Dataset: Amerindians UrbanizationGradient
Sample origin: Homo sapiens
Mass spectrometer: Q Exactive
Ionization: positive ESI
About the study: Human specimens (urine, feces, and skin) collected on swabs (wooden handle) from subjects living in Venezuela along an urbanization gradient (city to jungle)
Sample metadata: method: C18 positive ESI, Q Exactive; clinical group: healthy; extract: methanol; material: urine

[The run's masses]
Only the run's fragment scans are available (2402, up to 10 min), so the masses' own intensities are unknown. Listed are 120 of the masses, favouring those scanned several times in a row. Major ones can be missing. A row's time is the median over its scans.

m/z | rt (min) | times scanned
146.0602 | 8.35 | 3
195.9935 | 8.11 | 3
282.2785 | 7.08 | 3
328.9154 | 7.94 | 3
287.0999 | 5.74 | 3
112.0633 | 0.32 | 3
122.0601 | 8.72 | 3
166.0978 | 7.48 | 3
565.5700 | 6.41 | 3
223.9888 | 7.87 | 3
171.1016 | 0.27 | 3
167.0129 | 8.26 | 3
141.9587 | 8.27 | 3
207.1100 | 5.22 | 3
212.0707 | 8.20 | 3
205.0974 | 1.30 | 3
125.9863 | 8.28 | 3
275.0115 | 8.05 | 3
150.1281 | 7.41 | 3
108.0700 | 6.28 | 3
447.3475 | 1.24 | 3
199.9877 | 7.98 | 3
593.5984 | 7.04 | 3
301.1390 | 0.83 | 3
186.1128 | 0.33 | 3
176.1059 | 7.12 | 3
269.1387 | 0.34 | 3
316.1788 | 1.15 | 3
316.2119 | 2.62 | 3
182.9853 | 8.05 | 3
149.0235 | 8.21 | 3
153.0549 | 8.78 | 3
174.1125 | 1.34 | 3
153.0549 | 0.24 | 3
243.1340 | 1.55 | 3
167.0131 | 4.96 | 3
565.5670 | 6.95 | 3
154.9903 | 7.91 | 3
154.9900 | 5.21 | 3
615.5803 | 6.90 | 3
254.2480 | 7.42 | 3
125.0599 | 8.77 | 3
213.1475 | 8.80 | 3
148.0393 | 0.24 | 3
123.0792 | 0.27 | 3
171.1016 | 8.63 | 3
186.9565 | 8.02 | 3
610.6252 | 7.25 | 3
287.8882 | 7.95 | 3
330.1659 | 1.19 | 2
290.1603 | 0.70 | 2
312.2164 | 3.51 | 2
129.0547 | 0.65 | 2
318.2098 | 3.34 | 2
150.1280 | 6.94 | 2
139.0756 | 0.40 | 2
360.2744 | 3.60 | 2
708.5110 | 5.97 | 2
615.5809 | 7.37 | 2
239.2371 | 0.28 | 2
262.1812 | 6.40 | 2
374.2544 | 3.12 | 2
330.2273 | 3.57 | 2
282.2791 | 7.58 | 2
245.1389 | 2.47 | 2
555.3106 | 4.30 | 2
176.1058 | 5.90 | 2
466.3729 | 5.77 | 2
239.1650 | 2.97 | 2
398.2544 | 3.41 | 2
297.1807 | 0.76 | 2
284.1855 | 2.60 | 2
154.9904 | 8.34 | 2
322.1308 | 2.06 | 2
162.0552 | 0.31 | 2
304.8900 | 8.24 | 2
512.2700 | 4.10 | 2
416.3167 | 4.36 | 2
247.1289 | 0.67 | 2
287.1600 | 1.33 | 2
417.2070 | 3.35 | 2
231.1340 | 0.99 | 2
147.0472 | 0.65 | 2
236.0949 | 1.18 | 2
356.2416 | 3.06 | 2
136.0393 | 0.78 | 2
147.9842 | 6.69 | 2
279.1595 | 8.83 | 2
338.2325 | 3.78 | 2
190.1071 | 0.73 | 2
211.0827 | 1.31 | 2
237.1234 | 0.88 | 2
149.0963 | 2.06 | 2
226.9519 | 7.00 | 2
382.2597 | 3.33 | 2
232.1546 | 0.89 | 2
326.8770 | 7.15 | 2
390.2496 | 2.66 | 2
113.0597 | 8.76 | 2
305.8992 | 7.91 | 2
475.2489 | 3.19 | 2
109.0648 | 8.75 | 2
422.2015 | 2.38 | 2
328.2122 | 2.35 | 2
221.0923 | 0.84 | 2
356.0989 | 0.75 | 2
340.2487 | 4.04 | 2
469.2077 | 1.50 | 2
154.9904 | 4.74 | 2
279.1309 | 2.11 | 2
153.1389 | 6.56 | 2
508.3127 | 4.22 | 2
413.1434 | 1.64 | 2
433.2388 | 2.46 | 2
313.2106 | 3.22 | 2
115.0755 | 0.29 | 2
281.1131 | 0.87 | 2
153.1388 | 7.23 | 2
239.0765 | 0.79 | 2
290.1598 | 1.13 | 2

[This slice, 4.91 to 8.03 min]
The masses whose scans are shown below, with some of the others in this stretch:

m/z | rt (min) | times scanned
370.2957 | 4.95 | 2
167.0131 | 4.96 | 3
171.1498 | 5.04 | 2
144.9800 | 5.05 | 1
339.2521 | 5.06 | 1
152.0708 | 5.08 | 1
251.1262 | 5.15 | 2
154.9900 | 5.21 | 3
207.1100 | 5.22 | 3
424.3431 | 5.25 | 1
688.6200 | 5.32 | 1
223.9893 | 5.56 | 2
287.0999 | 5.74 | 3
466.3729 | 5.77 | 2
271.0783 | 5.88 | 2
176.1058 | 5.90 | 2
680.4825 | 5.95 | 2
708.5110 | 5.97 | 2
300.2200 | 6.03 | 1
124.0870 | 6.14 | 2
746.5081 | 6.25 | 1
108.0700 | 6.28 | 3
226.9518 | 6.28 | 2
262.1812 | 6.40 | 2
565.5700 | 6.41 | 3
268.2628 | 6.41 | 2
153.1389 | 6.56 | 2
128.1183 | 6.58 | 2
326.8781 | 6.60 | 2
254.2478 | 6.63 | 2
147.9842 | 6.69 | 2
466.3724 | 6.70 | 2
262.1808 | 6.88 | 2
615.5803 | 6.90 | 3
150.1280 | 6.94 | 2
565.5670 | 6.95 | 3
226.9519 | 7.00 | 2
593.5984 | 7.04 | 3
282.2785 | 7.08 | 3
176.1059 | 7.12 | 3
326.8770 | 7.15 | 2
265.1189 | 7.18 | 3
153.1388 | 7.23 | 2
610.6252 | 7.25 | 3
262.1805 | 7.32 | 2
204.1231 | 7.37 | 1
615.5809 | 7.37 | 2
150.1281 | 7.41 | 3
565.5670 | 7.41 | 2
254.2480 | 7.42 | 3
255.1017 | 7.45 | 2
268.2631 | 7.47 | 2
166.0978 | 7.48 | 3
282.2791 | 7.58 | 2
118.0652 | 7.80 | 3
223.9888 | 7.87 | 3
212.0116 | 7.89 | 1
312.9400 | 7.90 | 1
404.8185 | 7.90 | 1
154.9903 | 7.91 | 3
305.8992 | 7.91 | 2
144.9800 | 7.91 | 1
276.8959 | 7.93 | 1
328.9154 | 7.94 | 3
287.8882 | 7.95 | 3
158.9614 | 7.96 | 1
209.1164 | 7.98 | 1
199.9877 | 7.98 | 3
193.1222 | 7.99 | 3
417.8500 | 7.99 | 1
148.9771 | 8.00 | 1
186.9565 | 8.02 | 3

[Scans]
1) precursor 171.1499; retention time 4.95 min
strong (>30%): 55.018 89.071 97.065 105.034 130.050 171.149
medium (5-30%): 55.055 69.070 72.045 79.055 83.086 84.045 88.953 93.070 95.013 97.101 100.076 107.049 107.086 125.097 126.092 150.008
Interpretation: Likely formula C9H18N2O ([M+H]+, ion C9H19N2O+). This scan alone may not settle the call.
Annotated peaks: 55.018 = C3H3O+; 55.055 = C4H7+; 69.070 = C5H9+; 72.045 = C3H6NO+ loss of C6H13N; 79.055 = C6H7+; 83.086 = C6H11+ loss of C3H8N2O; 84.045 = C4H6NO+ loss of C5H13N; 89.071 = C3H9N2O+ loss of C6H10; 93.070 = C7H9+; 97.065 = C6H9O+ loss of C3H10N2; 97.101 = C7H13+ loss of C2H6N2O; 100.076 = C5H10NO+ loss of C4H9N; 107.086 = C8H11+; 125.097 = C8H13O+ loss of CH6N2; 126.092 = C7H12NO+ loss of C2H7N; 171.149 = C9H19N2O+ precursor

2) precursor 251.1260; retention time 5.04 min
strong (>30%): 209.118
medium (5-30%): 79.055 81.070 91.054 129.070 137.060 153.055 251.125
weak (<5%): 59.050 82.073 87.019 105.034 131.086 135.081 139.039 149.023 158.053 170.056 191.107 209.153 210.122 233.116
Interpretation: Ion formula probably C12H20NaO4+. The call may need more than this one scan.
Annotated peaks: 59.050 = C3H7O+; 79.055 = C6H7+; 81.070 = C6H9+; 91.054 = C7H7+; 129.070 = C10H9+; 131.086 = C10H11+; 137.060 = C8H9O2+; 139.039 = C7H7O3+; 153.055 = C8H9O3+; 191.107 = C12H15O2+; 209.118 = C12H17O3+; 233.116 = C12H18NaO3+ loss of H2O; 251.125 = C12H20NaO4+ precursor

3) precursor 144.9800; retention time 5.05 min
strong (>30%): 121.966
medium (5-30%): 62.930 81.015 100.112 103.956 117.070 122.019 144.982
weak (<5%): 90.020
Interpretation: Reads as inorganic or metal-containing ion. This scan alone may not settle the call.

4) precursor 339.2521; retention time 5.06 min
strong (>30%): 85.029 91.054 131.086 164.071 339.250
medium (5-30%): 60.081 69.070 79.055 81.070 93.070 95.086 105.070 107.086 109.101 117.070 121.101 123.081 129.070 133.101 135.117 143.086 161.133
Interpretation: Small ions: 161.133 C12H17+, 135.117 C10H15+, 133.101 C10H13+, 131.086 C10H11+, 129.070 C10H9+, 123.081 C8H11O+, 121.101 C9H13+, 117.070 C9H9+, 109.101 C8H13+, 107.086 C8H11+, 105.070 C8H9+, 95.086 C7H11+, 93.070 C7H9+, 91.054 C7H7+, 85.029 C4H5O2+, 81.070 C6H9+, 79.055 C6H7+, 69.070 C5H9+, 60.081 C3H10N+. Possible markers: 91.054 (benzyl or tropylium), 85.029 (the acylcarnitine marker).

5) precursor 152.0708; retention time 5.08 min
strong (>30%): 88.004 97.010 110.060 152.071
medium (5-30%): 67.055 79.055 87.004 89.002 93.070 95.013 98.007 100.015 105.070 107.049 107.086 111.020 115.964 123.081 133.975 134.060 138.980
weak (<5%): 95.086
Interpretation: Best structure, with high confidence: Acetaminophen, CC(=O)Nc1ccc(O)cc1 (C8H9NO2, [M+H]+).
Chance of each structure for C8H9NO2 [M+H]+: Acetaminophen, CC(=O)Nc1ccc(O)cc1 91%; something else 9%
Annotated peaks: 67.055 = C5H7+ loss of C3H3NO2; 79.055 = C6H7+ loss of C2H3NO2; 93.070 = C7H9+ loss of CHNO2; 95.013 = C5H3O2+ loss of C3H7N; 107.049 = C7H7O+ loss of CH3NO; 110.060 = C6H8NO+ loss of C2H2O; 134.060 = C8H8NO+ loss of H2O; 152.071 = C8H10NO2+ precursor

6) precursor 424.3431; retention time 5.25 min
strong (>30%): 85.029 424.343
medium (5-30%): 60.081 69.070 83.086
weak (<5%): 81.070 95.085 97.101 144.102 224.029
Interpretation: Ion formula C25H46NO4+; adduct and structure open. Class: Fatty Acyls.
Annotated peaks: 60.081 = C3H10N+; 69.070 = C5H9+; 81.070 = C6H9+; 83.086 = C6H11+; 85.029 = C4H5O2+; 95.085 = C7H11+; 144.102 = C7H14NO2+; 424.343 = C25H46NO4+ precursor

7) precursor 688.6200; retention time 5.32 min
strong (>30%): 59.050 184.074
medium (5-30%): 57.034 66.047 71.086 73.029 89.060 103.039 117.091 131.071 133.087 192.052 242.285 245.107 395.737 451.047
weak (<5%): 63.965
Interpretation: Small ions: 133.087 C6H13O3+, 131.071 C6H11O3+, 117.091 C6H13O2+, 103.039 C4H7O3+, 89.060 C4H9O2+, 73.029 C3H5O2+, 71.086 C5H11+, 59.050 C3H7O+, 57.034 C3H5O+.

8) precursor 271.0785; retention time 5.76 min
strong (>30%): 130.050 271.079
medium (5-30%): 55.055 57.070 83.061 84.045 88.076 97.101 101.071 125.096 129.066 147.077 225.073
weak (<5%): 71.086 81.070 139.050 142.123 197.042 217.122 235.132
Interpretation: Precursor loses CH2O2 to 225.073. Small ions: 147.077 C5H11N2O3+, 130.050 C5H8NO3+, 129.066 C5H9N2O2+, 101.071 C4H9N2O+, 88.076 C4H10NO+, 84.045 C4H6NO+, 83.061 C4H7N2+, 57.070 C4H9+, 55.055 C4H7+. Possible markers: 84.045 (glutamate or glutamine fragment). Ranked ion formulas (unconfirmed): C8H11N6O5+, score 0.33.

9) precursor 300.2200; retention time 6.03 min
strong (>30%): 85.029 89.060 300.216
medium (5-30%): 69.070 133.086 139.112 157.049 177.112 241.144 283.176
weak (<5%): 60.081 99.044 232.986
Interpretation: Ion formula probably C16H30NO4+.
Annotated peaks: 69.070 = C5H9+; 85.029 = C4H5O2+; 139.112 = C9H15O+; 157.049 = C7H9O4+; 241.144 = C13H21O4+ loss of C3H9N; 300.216 = C16H30NO4+ precursor

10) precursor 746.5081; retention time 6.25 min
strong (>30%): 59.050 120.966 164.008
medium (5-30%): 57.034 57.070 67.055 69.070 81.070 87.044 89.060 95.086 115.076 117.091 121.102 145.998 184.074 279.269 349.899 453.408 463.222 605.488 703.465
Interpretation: Ion formula C41H74NNaO7P+; adduct and structure open. Class: Glycerophospholipids.
Annotated peaks: 57.034 = C3H5O+; 57.070 = C4H9+; 59.050 = C3H7O+; 67.055 = C5H7+; 69.070 = C5H9+; 81.070 = C6H9+; 87.044 = C4H7O2+; 95.086 = C7H11+; 115.076 = C6H11O2+; 117.091 = C6H13O2+; 121.102 = C9H13+; 145.998 = C2H6NNaO3P+; 164.008 = C2H8NNaO4P+; 279.269 = C19H35O+; 463.222 = C23H37NaO6P+; 605.488 = C39H66NaO3+; 703.465 = C39H69NaO7P+ loss of C2H5N

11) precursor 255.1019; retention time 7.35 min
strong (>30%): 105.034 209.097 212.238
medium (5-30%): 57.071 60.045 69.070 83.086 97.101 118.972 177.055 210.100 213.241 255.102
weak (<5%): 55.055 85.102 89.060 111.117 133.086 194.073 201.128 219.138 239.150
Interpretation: Best structure, with high confidence: Ketoprofen, CC(C(=O)O)c1cccc(C(=O)c2ccccc2)c1 (C16H14O3, [M+H]+). Class: Benzene and substituted derivatives.
Chance of each structure for C16H14O3 [M+H]+: Ketoprofen, CC(C(=O)O)c1cccc(C(=O)c2ccccc2)c1 92%; something else 8%
Annotated peaks: 57.071 = C4H9+; 69.070 = C5H9+; 105.034 = C7H5O+ benzoyl; 177.055 = C10H9O3+ loss of C6H6; 209.097 = C15H13O+ loss of CH2O2; 255.102 = C16H15O3+ precursor

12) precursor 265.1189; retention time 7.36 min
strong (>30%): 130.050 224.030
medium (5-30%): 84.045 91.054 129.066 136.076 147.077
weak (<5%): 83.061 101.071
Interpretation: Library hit: Phenylacetylglutamine; C13H16N2O4; [M+H]+; NC(=O)CCC(NC(=O)Cc1ccccc1)C(=O)O.
Annotated peaks: 83.061 = C4H7N2+; 84.045 = C4H6NO+; 91.054 = C7H7+ benzyl/tropylium; 101.071 = C4H9N2O+; 129.066 = C5H9N2O2+; 130.050 = C5H8NO3+; 136.076 = C8H10NO+; 147.077 = C5H11N2O3+

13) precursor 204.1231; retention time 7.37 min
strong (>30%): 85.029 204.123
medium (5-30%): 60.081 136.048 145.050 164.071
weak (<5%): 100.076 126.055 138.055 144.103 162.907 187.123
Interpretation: Ion formula C9H18NO4+; adduct and structure open.
Annotated peaks: 60.081 = C3H10N+; 85.029 = C4H5O2+; 126.055 = C6H8NO2+; 145.050 = C6H9O4+ loss of C3H9N; 204.123 = C9H18NO4+ precursor

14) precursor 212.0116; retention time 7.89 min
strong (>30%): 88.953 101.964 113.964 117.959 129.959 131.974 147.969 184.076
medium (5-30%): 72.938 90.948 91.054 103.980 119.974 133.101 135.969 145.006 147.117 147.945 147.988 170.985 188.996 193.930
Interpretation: Reads as inorganic or metal-containing ion.

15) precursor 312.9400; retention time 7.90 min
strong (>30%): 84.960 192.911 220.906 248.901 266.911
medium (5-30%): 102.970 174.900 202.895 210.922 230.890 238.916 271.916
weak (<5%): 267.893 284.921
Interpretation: Reads as inorganic or metal-containing ion.

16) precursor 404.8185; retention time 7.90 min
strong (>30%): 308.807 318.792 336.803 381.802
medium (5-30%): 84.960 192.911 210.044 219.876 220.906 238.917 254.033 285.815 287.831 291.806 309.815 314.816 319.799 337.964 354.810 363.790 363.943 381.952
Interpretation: Reads as inorganic or metal-containing ion.

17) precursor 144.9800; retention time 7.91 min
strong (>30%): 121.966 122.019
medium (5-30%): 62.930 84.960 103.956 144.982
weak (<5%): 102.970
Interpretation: Reads as inorganic or metal-containing ion.

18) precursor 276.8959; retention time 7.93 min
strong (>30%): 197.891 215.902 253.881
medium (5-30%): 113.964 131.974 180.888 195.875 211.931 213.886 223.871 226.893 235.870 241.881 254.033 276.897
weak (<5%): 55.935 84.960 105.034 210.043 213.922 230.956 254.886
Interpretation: Reads as inorganic or metal-containing ion.

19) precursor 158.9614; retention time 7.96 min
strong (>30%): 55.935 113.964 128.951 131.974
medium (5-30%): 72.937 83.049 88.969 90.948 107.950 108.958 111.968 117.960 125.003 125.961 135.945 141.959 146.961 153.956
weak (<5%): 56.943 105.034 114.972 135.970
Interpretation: Reads as salt cluster ion.

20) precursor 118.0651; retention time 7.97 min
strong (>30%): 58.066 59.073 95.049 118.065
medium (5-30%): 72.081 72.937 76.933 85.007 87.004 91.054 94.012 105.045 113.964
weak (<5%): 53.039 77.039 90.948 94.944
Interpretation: Ion formula probably C8H8N+.

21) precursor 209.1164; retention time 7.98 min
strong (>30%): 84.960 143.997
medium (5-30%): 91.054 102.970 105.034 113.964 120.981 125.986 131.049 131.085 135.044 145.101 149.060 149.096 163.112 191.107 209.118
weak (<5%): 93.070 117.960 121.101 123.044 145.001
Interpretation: Ion formula probably C12H17O3+. This scan alone may not settle the call. Much of the strong signal is not assigned to this ion.

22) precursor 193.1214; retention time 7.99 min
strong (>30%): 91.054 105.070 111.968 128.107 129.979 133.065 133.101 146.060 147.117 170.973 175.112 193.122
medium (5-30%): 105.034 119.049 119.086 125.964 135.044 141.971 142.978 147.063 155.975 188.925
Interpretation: Ion formula probably C12H17O2+.

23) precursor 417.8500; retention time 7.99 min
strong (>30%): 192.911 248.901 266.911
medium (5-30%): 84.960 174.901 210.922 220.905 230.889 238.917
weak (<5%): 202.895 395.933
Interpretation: Reads as inorganic or metal-containing ion.

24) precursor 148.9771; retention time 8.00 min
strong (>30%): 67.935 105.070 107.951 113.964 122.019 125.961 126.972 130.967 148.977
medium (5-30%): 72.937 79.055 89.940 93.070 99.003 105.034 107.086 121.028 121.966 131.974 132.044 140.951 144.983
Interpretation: Reads as inorganic or metal-containing ion.

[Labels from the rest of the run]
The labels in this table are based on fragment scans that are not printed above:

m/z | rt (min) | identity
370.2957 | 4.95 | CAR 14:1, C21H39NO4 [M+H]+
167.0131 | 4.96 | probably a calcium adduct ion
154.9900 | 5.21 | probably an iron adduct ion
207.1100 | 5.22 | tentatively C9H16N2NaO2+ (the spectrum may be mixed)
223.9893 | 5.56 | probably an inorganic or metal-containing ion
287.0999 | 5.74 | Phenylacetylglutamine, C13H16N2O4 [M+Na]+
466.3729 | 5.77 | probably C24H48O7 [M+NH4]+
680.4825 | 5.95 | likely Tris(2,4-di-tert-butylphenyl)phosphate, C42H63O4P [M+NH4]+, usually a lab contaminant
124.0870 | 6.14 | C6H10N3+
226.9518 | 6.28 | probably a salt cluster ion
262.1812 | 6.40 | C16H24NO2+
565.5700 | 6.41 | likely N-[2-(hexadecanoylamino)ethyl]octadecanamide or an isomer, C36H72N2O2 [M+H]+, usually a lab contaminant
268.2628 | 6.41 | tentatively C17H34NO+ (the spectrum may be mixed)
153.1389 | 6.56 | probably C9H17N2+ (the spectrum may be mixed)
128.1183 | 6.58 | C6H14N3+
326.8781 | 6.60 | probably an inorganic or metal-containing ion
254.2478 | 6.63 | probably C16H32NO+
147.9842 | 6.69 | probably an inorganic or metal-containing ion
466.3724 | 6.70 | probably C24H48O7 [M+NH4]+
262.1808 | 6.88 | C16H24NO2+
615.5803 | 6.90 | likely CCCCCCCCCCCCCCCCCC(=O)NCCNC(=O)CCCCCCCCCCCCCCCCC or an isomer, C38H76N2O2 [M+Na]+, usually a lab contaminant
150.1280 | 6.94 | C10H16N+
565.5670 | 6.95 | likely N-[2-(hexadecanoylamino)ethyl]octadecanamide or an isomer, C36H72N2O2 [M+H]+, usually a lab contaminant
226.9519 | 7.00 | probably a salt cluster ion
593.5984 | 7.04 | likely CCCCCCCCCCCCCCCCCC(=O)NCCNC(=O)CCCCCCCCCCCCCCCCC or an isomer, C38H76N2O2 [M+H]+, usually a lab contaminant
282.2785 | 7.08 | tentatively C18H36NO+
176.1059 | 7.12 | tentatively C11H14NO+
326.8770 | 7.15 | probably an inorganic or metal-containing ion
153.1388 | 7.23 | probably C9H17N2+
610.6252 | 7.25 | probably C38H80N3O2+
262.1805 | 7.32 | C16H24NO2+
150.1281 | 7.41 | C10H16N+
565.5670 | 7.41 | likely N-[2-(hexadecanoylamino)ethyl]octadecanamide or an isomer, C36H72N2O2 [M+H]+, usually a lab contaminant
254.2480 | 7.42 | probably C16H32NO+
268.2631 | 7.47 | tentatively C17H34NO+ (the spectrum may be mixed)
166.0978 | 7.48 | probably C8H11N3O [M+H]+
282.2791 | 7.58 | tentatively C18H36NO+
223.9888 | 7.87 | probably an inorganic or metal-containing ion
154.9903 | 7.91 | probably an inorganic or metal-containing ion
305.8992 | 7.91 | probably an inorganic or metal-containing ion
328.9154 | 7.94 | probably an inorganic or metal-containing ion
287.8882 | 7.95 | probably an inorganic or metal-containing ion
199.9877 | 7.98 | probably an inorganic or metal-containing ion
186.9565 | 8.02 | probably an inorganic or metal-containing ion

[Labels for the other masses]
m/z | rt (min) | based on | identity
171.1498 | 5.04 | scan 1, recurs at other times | probably C9H18N2O [M+H]+ (perhaps background, or a peak's tail)
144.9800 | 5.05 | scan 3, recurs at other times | probably an inorganic or metal-containing ion (perhaps background, or a peak's tail)
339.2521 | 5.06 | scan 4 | unassigned
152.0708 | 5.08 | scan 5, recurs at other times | Acetaminophen, C8H9NO2 [M+H]+ (perhaps background, or a peak's tail)
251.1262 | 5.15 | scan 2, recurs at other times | tentatively C12H20NaO4+ (perhaps background, or a peak's tail)
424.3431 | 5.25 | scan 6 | C25H46NO4+
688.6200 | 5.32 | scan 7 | unassigned
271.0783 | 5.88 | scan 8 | unassigned
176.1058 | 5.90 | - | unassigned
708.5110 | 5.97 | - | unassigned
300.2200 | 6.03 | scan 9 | tentatively C16H30NO4+
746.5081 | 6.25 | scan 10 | C41H74NNaO7P+
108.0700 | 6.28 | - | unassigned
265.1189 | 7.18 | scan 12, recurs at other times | putatively Phenylacetylglutamine, C13H16N2O4 [M+H]+ (perhaps background, or a peak's tail)
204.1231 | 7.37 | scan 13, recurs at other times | C9H18NO4+ (perhaps background, or a peak's tail)
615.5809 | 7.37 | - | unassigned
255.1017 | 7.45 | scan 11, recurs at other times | Ketoprofen, C16H14O3 [M+H]+ (perhaps background, or a peak's tail)
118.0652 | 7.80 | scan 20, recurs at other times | tentatively C8H8N+ (perhaps background, or a peak's tail)
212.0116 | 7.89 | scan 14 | probably an inorganic or metal-containing ion
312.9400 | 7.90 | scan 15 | probably an inorganic or metal-containing ion
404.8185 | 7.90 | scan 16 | probably an inorganic or metal-containing ion
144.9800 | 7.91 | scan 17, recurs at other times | probably an inorganic or metal-containing ion (perhaps background, or a peak's tail)
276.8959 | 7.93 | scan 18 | probably an inorganic or metal-containing ion
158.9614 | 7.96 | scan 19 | probably a salt cluster ion
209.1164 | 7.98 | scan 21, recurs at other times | tentatively C12H17O3+ (the spectrum may be mixed) (perhaps background, or a peak's tail)
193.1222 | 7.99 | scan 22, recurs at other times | tentatively C12H17O2+ (perhaps background, or a peak's tail)
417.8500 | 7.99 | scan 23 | probably an inorganic or metal-containing ion
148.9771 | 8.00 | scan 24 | probably an inorganic or metal-containing ion